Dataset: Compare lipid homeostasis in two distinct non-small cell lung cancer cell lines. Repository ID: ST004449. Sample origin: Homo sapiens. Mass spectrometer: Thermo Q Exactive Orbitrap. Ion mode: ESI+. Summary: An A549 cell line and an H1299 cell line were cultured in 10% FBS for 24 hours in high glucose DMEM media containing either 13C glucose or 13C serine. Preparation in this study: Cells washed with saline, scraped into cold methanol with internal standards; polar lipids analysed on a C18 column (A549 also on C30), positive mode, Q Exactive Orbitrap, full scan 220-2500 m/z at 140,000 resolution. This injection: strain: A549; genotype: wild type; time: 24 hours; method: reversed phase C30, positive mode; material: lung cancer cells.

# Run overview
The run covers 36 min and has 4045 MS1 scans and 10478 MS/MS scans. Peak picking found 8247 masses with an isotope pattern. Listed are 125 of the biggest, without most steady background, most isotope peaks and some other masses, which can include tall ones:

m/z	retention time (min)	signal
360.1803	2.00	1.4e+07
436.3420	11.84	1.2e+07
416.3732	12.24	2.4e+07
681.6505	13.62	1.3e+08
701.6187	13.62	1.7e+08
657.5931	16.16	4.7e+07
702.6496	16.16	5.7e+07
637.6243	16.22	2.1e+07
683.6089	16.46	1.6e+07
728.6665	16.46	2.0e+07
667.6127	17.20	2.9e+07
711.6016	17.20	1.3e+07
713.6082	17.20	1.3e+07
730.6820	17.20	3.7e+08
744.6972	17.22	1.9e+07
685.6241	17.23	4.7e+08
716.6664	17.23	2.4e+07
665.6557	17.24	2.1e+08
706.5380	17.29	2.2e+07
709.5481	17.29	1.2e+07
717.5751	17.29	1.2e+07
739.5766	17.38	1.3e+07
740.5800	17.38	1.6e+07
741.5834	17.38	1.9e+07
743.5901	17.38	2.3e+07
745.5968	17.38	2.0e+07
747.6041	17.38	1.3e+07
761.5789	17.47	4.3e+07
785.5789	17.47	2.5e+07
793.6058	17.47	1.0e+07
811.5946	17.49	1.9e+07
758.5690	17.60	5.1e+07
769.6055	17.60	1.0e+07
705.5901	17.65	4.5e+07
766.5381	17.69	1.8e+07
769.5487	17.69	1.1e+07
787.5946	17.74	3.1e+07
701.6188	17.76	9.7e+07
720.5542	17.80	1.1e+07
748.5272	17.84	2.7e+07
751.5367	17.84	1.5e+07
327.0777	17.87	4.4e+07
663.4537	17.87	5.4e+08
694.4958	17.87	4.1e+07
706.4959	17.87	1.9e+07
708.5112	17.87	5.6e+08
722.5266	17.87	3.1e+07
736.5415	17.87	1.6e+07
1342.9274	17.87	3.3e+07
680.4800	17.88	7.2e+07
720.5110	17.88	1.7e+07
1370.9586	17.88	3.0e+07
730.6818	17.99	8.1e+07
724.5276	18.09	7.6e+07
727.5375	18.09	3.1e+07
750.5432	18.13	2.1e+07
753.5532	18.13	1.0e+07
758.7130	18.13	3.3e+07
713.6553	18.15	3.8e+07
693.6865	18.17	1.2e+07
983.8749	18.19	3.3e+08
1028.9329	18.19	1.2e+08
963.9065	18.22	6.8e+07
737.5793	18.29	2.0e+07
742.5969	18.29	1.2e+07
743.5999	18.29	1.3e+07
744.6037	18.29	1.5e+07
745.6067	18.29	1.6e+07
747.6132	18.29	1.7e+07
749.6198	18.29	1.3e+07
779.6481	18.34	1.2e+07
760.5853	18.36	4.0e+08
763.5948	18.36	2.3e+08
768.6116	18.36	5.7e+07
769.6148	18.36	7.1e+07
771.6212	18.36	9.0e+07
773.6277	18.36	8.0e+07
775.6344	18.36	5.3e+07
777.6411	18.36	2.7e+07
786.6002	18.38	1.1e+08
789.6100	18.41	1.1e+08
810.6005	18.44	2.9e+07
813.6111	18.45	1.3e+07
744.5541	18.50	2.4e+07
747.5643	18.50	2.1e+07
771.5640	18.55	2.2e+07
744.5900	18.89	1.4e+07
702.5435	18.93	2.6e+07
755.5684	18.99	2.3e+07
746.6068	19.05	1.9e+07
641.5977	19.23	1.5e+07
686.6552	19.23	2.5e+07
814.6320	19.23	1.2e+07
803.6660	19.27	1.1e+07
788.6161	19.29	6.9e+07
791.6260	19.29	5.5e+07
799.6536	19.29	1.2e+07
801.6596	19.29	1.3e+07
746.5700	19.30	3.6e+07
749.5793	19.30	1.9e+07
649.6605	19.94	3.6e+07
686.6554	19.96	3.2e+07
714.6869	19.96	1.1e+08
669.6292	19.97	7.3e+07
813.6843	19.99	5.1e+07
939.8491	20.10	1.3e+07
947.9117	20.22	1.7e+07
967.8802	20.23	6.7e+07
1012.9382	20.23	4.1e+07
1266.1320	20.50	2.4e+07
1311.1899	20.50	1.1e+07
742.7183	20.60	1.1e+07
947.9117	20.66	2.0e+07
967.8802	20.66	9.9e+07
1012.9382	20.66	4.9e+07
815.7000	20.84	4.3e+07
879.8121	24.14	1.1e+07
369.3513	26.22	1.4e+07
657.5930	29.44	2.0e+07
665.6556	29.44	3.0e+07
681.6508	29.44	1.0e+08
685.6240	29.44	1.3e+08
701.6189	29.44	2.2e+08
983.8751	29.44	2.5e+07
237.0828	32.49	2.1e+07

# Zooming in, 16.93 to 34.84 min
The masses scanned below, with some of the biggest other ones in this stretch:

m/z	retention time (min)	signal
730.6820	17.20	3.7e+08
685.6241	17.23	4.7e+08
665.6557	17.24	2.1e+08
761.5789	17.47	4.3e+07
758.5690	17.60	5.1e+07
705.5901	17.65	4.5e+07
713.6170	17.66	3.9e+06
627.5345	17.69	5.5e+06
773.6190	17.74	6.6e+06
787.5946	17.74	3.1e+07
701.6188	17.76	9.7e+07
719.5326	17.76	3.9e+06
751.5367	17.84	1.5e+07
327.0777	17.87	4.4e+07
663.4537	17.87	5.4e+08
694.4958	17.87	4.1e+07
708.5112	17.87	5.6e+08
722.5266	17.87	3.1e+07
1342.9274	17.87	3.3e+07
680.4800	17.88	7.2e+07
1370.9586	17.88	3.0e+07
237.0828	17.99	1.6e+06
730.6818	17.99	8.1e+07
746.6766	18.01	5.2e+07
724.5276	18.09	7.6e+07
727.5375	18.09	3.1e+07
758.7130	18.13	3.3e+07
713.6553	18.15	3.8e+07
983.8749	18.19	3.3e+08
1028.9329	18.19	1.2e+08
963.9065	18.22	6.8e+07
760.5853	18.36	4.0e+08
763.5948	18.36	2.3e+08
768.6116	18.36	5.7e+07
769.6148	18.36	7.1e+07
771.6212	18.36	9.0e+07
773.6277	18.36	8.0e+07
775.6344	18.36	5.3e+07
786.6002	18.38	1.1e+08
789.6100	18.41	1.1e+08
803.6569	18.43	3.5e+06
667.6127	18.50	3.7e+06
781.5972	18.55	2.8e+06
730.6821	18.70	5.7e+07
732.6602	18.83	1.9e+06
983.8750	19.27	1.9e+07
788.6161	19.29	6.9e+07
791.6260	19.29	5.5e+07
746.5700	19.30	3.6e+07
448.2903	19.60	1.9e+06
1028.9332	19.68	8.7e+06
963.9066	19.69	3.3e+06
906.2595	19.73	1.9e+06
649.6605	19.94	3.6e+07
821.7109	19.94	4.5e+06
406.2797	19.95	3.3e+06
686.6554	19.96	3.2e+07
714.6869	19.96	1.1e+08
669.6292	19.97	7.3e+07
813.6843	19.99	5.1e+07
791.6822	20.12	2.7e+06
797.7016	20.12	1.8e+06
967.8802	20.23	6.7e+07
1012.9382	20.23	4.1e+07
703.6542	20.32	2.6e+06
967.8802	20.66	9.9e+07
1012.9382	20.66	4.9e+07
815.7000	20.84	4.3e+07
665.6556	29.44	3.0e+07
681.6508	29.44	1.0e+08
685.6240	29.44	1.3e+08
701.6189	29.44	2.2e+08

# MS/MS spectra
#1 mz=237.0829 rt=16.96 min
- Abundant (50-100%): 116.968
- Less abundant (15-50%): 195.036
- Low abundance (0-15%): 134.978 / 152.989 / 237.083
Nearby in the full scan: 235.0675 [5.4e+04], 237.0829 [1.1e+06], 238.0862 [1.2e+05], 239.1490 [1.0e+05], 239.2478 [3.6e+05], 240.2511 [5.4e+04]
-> Reads as inorganic or metal-containing ion.

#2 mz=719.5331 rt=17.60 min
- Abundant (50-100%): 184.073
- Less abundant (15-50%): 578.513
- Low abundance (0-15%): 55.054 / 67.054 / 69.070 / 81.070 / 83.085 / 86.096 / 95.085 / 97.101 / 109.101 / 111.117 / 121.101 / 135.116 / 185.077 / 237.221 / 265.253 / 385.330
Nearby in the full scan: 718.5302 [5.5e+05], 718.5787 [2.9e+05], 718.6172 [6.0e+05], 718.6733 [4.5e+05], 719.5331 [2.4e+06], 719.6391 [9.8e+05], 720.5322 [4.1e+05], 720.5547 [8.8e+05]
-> Formula candidates: C38H76N2O8P+, score 0.44. Precursor loses C2H8NO4P to 578.513. Low-mass fragments fit 135.116 C10H15+, 121.101 C9H13+, 97.101 C7H13+, 95.085 C7H11+, 86.096 C5H12N+, 83.085 C6H11+, 81.070 C6H9+, 69.070 C5H9+, 67.054 C5H7+.

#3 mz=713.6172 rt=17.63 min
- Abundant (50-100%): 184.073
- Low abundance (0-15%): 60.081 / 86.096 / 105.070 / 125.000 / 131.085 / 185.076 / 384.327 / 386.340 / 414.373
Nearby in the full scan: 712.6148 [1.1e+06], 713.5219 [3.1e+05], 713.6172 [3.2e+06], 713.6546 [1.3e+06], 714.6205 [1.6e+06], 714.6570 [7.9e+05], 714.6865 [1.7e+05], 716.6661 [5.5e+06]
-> Low-mass fragments fit 105.070 C8H9+, 86.096 C5H12N+.

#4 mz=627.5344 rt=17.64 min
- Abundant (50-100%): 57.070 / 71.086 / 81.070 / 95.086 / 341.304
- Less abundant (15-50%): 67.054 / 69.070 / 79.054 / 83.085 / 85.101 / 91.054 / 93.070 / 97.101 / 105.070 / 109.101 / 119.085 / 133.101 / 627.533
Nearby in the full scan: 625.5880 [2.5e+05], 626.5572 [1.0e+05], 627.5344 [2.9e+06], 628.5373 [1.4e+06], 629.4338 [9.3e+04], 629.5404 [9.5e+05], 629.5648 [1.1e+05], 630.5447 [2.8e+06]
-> Tentative composition C41H71O4+.
Assigned peaks: 627.533: precursor | 341.304: C21H41O3+ | 133.101: C10H13+ | 119.085: C9H11+ | 109.101: C8H13+ | 105.070: C8H9+ | 97.101: C7H13+ | 95.086: C7H11+ | 93.070: C7H9+ | 91.054: C7H7+ | 85.101: C6H13+ | 83.085: C6H11+ | 81.070: C6H9+ | 79.054: C6H7+ | 71.086: C5H11+ | 69.070: C5H9+ | 67.054: C5H7+ | 57.070: C4H9+

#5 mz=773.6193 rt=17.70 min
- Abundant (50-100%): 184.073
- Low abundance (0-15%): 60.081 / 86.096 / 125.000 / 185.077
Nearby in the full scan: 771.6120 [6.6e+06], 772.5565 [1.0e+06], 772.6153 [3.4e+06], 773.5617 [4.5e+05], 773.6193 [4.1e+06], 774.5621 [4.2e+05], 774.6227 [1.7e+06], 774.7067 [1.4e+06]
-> Probably SM 38:2;O3, C43H85N2O7P, as [M+H]+.
Assigned peaks: 184.073: C5H15NO4P+ | 86.096: C5H12N+

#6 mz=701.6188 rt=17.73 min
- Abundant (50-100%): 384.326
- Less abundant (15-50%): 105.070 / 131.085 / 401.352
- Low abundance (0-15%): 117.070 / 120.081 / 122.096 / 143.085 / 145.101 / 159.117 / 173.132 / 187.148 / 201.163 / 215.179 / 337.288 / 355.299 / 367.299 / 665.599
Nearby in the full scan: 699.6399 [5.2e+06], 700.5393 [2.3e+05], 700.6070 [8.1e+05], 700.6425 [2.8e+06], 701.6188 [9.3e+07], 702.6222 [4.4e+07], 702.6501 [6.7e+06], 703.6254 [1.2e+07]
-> [M+H]+ of C44H80N2O4; a weak lead is CCCCCCC(O)CCCCCCCCCCC(=O)NCc1cccc(CNC(=O)CCCCCCCCCCC(O)CCCCCC)c1 or something close to it. Class: Fatty Acyls.
Assigned peaks: 665.599: C44H77N2O2+ (2 H2O lost) | 401.352: C26H45N2O+ | 384.326: C26H42NO+ | 367.299: C26H39O+ | 355.299: C25H39O+ | 187.148: C14H19+ | 145.101: C11H13+ | 131.085: C10H11+ | 117.070: C9H9+ | 105.070: C8H9+

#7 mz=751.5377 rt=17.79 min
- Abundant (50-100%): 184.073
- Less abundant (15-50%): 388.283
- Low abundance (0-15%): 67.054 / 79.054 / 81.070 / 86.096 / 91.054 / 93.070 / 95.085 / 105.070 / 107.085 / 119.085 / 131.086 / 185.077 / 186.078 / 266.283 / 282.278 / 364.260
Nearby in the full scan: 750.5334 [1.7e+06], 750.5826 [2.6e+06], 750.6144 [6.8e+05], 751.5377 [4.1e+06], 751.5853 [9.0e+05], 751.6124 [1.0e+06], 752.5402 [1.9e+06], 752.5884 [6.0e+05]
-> Formula candidates: C42H76N2O7P+, score 0.47. Low-mass fragments fit 95.085 C7H11+, 93.070 C7H9+, 91.054 C7H7+, 86.096 C5H12N+, 81.070 C6H9+, 79.054 C6H7+, 67.054 C5H7+.

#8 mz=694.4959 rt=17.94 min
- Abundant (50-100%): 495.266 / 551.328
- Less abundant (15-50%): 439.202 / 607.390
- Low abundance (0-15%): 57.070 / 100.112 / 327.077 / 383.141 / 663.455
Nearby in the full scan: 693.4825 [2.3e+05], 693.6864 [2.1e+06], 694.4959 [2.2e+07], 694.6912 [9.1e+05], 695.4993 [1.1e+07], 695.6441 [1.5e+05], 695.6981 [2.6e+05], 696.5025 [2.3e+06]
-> Formula candidates: C43H69NO4P+, score 0.19. Precursor loses CH5N to 663.455.

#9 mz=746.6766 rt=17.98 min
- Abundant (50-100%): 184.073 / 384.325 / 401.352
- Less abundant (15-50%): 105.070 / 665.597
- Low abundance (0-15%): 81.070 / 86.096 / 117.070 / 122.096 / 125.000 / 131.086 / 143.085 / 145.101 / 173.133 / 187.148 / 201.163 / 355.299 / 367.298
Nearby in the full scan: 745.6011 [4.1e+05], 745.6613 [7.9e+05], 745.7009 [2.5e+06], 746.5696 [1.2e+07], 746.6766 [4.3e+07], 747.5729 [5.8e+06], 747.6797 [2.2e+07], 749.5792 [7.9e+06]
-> Formula candidates: C44H93NO5P+, score 0.21. Low-mass fragments fit 145.101 C11H13+, 131.086 C10H11+, 117.070 C9H9+, 105.070 C8H9+, 86.096 C5H12N+.

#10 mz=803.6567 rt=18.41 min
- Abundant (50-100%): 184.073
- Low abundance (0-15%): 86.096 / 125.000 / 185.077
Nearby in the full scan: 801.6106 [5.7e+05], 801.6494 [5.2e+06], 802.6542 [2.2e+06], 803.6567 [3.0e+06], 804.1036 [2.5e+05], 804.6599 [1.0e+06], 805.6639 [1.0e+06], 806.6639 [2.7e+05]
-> Tentative composition C45H92N2O7P+.
Assigned peaks: 184.073: C5H15NO4P+ | 86.096: C5H12N+

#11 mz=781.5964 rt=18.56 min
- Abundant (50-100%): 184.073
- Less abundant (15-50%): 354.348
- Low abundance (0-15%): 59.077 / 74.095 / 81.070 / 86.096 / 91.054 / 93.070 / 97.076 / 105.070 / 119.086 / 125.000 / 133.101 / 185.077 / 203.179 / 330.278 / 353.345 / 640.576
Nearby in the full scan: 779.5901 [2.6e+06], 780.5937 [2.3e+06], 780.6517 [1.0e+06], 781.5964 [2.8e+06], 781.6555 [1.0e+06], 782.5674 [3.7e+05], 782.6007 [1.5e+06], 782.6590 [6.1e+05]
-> Precursor loses C2H8NO4P to 640.576. Low-mass fragments fit 91.054 C7H7+, 86.096 C5H12N+.

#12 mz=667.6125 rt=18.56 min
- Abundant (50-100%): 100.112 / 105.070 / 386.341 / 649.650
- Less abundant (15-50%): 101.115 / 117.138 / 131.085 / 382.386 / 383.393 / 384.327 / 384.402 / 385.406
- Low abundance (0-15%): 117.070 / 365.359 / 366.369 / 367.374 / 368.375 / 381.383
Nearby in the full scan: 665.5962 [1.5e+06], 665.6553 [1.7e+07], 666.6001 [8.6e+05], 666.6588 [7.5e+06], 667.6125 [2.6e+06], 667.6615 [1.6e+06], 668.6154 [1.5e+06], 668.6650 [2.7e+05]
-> Tentative composition C44H79N2O2+. Another ion of the same compound would help confirm this.
Assigned peaks: 386.341: C26H44NO+ | 384.327: C26H42NO+ | 381.383: C24H49N2O+ | 131.085: C10H11+ | 117.138: C6H17N2+ | 117.070: C9H9+ | 105.070: C8H9+ | 100.112: C6H14N+

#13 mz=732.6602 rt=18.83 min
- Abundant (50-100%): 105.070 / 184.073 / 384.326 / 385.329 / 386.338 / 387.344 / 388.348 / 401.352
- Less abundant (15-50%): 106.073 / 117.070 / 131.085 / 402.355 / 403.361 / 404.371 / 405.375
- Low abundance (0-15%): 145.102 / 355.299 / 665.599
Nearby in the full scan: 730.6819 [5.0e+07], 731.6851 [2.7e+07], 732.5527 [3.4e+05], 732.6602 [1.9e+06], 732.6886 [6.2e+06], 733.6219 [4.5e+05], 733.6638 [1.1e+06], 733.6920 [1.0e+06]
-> Low-mass fragments fit 145.102 C11H13+, 131.085 C10H11+, 117.070 C9H9+, 105.070 C8H9+. The spectrum may be mixed.

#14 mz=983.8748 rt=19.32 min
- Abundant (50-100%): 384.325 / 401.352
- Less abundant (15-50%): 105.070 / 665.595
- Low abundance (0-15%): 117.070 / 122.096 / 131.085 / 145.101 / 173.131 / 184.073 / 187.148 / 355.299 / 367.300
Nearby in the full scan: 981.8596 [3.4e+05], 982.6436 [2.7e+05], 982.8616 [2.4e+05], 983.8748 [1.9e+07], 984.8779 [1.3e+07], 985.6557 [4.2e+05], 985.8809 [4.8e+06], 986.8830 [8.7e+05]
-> Low-mass fragments fit 131.085 C10H11+, 117.070 C9H9+, 105.070 C8H9+.

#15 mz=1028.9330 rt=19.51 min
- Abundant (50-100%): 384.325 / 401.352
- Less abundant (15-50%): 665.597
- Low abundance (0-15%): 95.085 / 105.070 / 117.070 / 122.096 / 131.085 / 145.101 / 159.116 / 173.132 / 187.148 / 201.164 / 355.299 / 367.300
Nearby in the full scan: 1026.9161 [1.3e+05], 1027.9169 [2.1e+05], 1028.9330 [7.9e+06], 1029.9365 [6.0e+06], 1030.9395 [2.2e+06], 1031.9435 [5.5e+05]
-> Low-mass fragments fit 131.085 C10H11+, 117.070 C9H9+, 105.070 C8H9+.

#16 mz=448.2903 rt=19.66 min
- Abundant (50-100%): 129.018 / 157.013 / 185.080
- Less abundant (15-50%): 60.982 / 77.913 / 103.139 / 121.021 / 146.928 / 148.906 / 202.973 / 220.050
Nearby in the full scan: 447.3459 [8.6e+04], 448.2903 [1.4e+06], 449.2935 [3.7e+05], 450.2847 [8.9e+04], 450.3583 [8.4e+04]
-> Tentative composition C22H42NO8+.
Assigned peaks: 185.080: C9H13O4+ | 157.013: C6H5O5+ | 129.018: C5H5O4+
Possible structures for C22H38O8 [M+NH4]+ (probability): 2-(2-hexadecanoyloxy-2-oxoethyl)-2-hydroxybutanedioic acid, CCCCCCCCCCCCCCCC(=O)OC(=O)CC(O)(CC(=O)O)C(=O)O 17% | 2-(2-acetyloxy-2-oxoethyl)-2-tetradecoxybutanedioic acid, CCCCCCCCCCCCCCOC(CC(=O)O)(CC(=O)OC(C)=O)C(=O)O 6% | 2-hexadecanoyloxypropane-1,2,3-tricarboxylic acid, CCCCCCCCCCCCCCCC(=O)OC(CC(=O)O)(CC(=O)O)C(=O)O 4% | 2-acetyloxy-2-(2-oxo-2-tetradecoxyethyl)butanedioic acid, CCCCCCCCCCCCCCOC(=O)CC(CC(=O)O)(OC(C)=O)C(=O)O 4% | not listed 69%

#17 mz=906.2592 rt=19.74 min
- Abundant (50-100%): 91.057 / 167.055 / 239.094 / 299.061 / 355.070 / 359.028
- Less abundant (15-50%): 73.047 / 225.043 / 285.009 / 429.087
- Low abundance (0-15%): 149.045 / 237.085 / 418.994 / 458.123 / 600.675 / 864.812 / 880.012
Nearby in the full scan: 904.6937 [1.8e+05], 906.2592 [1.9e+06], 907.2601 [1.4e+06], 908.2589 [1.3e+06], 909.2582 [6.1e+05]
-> Reads as siloxane background ion.

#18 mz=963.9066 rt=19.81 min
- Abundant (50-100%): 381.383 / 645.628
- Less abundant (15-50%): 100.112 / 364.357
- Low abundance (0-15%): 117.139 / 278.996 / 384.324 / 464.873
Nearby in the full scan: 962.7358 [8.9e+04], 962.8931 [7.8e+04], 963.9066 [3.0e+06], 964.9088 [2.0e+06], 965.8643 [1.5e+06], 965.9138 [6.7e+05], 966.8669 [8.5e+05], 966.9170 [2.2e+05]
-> Low-mass fragments fit 117.139 C6H17N2+, 100.112 C6H14N+.

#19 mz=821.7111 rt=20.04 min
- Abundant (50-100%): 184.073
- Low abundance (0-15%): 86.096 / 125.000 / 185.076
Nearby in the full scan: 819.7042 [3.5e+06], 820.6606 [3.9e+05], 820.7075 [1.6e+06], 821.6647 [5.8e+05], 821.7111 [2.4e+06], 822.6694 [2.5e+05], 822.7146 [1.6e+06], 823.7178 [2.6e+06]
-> Tentative composition C46H98N2O7P+.
Assigned peaks: 184.073: C5H15NO4P+ | 86.096: C5H12N+

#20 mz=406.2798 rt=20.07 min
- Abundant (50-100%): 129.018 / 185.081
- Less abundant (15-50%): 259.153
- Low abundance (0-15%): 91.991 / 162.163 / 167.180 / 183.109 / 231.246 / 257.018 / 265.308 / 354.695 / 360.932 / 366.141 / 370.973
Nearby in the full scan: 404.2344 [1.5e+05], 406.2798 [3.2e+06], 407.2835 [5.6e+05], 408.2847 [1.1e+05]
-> Tentative composition C20H40NO7+. The call may need more than this one scan.
Assigned peaks: 259.153: C13H23O5+ | 185.081: C9H13O4+ | 167.180: C12H23+ | 129.018: C5H5O4+
Possible structures for C20H36O7 [M+NH4]+ (probability): CCCCCCOC(=O)C(O)(CC(=O)OCCCC)CC(=O)OCCCC 13% | CCCCCCOC(=O)CC(O)(CC(=O)OCCCC)C(=O)OCCCC (in silico) 7% | not listed 80%

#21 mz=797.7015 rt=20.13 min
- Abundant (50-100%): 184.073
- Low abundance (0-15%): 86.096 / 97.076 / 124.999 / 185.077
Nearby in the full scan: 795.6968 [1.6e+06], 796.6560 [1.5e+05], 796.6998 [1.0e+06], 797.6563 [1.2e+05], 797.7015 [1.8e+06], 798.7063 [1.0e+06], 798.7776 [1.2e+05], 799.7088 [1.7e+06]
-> Low-mass fragments fit 97.076 C5H9N2+, 86.096 C5H12N+.

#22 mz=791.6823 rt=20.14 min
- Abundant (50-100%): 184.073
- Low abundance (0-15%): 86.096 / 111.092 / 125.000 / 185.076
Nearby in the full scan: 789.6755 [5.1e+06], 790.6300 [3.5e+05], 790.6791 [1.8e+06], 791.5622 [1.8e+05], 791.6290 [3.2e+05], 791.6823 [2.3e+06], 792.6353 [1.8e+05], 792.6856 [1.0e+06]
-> Low-mass fragments fit 111.092 C6H11N2+, 86.096 C5H12N+.

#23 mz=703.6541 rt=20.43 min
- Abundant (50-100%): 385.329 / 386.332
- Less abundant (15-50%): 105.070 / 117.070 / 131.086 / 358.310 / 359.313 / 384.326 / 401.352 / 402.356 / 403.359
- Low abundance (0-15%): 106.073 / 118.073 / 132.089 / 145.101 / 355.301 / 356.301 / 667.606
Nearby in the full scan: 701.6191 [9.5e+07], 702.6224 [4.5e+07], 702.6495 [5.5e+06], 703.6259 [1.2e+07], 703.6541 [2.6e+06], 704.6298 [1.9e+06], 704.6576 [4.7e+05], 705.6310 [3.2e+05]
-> Low-mass fragments fit 145.101 C11H13+, 131.086 C10H11+, 117.070 C9H9+, 105.070 C8H9+. The spectrum may be mixed.

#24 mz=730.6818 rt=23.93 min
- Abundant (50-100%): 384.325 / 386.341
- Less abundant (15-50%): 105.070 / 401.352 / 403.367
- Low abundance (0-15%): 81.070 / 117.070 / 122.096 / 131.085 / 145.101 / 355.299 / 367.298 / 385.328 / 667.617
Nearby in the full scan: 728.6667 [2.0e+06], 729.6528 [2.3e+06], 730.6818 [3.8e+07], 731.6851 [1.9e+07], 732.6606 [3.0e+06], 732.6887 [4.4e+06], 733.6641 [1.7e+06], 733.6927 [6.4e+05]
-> Formula candidates: C44H93NO4P+, score 0.16; C46H88N3O3+, score 0.13. Low-mass fragments fit 131.085 C10H11+, 122.096 C8H12N+, 117.070 C9H9+, 105.070 C8H9+.

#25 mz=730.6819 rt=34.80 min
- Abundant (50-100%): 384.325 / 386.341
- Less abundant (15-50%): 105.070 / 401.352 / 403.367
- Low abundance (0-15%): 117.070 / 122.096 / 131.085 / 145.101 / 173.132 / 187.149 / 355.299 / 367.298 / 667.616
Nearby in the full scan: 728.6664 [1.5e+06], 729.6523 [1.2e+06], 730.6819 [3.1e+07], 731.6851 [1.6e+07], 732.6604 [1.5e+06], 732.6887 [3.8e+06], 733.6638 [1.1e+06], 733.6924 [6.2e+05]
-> Formula candidates: C46H88N3O3+, score 0.24. Low-mass fragments fit 131.085 C10H11+, 122.096 C8H12N+, 117.070 C9H9+, 105.070 C8H9+.

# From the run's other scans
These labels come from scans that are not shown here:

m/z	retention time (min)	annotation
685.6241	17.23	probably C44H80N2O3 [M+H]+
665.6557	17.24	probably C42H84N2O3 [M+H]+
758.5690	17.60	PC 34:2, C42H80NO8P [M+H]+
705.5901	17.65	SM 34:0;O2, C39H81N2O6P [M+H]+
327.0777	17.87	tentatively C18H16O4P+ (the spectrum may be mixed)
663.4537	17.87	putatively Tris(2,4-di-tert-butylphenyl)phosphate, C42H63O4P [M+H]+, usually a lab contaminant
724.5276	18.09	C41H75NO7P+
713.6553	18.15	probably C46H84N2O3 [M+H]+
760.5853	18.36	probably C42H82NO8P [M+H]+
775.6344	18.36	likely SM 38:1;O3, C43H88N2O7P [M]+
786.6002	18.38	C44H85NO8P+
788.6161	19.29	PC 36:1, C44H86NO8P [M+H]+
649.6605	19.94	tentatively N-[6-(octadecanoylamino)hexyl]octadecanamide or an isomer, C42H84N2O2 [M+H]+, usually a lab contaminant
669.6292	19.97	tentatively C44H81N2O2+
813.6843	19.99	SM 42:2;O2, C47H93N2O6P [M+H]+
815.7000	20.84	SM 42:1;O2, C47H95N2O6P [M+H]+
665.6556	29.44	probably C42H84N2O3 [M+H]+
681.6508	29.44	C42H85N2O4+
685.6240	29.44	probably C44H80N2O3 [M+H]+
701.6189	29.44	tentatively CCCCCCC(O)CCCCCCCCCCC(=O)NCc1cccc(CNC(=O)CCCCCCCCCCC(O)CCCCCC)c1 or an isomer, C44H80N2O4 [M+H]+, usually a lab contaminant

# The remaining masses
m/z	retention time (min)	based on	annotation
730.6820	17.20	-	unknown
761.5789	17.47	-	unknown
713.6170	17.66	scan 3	unknown
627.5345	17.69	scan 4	tentatively C41H71O4+
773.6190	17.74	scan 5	likely SM 38:2;O3, C43H85N2O7P [M+H]+
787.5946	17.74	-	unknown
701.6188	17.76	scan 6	tentatively CCCCCCC(O)CCCCCCCCCCC(=O)NCc1cccc(CNC(=O)CCCCCCCCCCC(O)CCCCCC)c1 or an isomer, C44H80N2O4 [M+H]+, usually a lab contaminant
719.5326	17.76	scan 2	unknown
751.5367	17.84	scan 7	unknown
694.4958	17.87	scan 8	unknown
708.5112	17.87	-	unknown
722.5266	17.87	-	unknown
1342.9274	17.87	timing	probably [2M+NH4]+ of the molecule that gives 663.4537 (putatively Tris(2,4-di-tert-butylphenyl)phosphate), usually a lab contaminant
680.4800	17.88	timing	probably [M+NH4]+ of the molecule that gives 663.4537 (putatively Tris(2,4-di-tert-butylphenyl)phosphate), usually a lab contaminant
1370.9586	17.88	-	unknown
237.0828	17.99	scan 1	probably an inorganic or metal-containing ion
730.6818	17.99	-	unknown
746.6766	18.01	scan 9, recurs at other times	unknown (perhaps background, or a peak's tail)
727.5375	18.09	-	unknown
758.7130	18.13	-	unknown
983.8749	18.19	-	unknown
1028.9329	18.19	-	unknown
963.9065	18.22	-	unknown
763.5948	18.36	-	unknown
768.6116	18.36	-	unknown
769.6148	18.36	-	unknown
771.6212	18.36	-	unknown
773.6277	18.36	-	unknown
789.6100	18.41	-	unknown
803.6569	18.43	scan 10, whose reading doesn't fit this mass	unknown
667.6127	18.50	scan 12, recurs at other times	tentatively C44H79N2O2+ (perhaps background, or a peak's tail)
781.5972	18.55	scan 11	unknown
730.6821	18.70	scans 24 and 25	unknown
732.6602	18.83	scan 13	unknown
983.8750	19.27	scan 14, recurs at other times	unknown (perhaps background, or a peak's tail)
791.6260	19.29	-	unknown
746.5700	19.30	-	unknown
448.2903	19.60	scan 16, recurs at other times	tentatively C22H42NO8+ (perhaps background, or a peak's tail)
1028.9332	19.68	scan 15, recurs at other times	unknown (perhaps background, or a peak's tail)
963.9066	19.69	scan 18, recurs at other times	unknown (perhaps background, or a peak's tail)
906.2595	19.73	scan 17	probably a siloxane background ion
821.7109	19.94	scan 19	tentatively C46H98N2O7P+
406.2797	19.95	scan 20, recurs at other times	tentatively C20H40NO7+ (perhaps background, or a peak's tail)
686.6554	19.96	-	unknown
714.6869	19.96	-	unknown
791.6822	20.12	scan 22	unknown
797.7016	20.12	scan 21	unknown
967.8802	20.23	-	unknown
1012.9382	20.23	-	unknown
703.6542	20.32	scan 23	unknown
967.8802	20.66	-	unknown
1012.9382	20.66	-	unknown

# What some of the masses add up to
- At 17.87 min, 3 masses probably come from one molecule, putatively Tris(2,4-di-tert-butylphenyl)phosphate (C42H63O4P), usually a lab contaminant: 663.4537 [M+H]+, 680.4800 [M+NH4]+ and 1342.9274 [2M+NH4]+.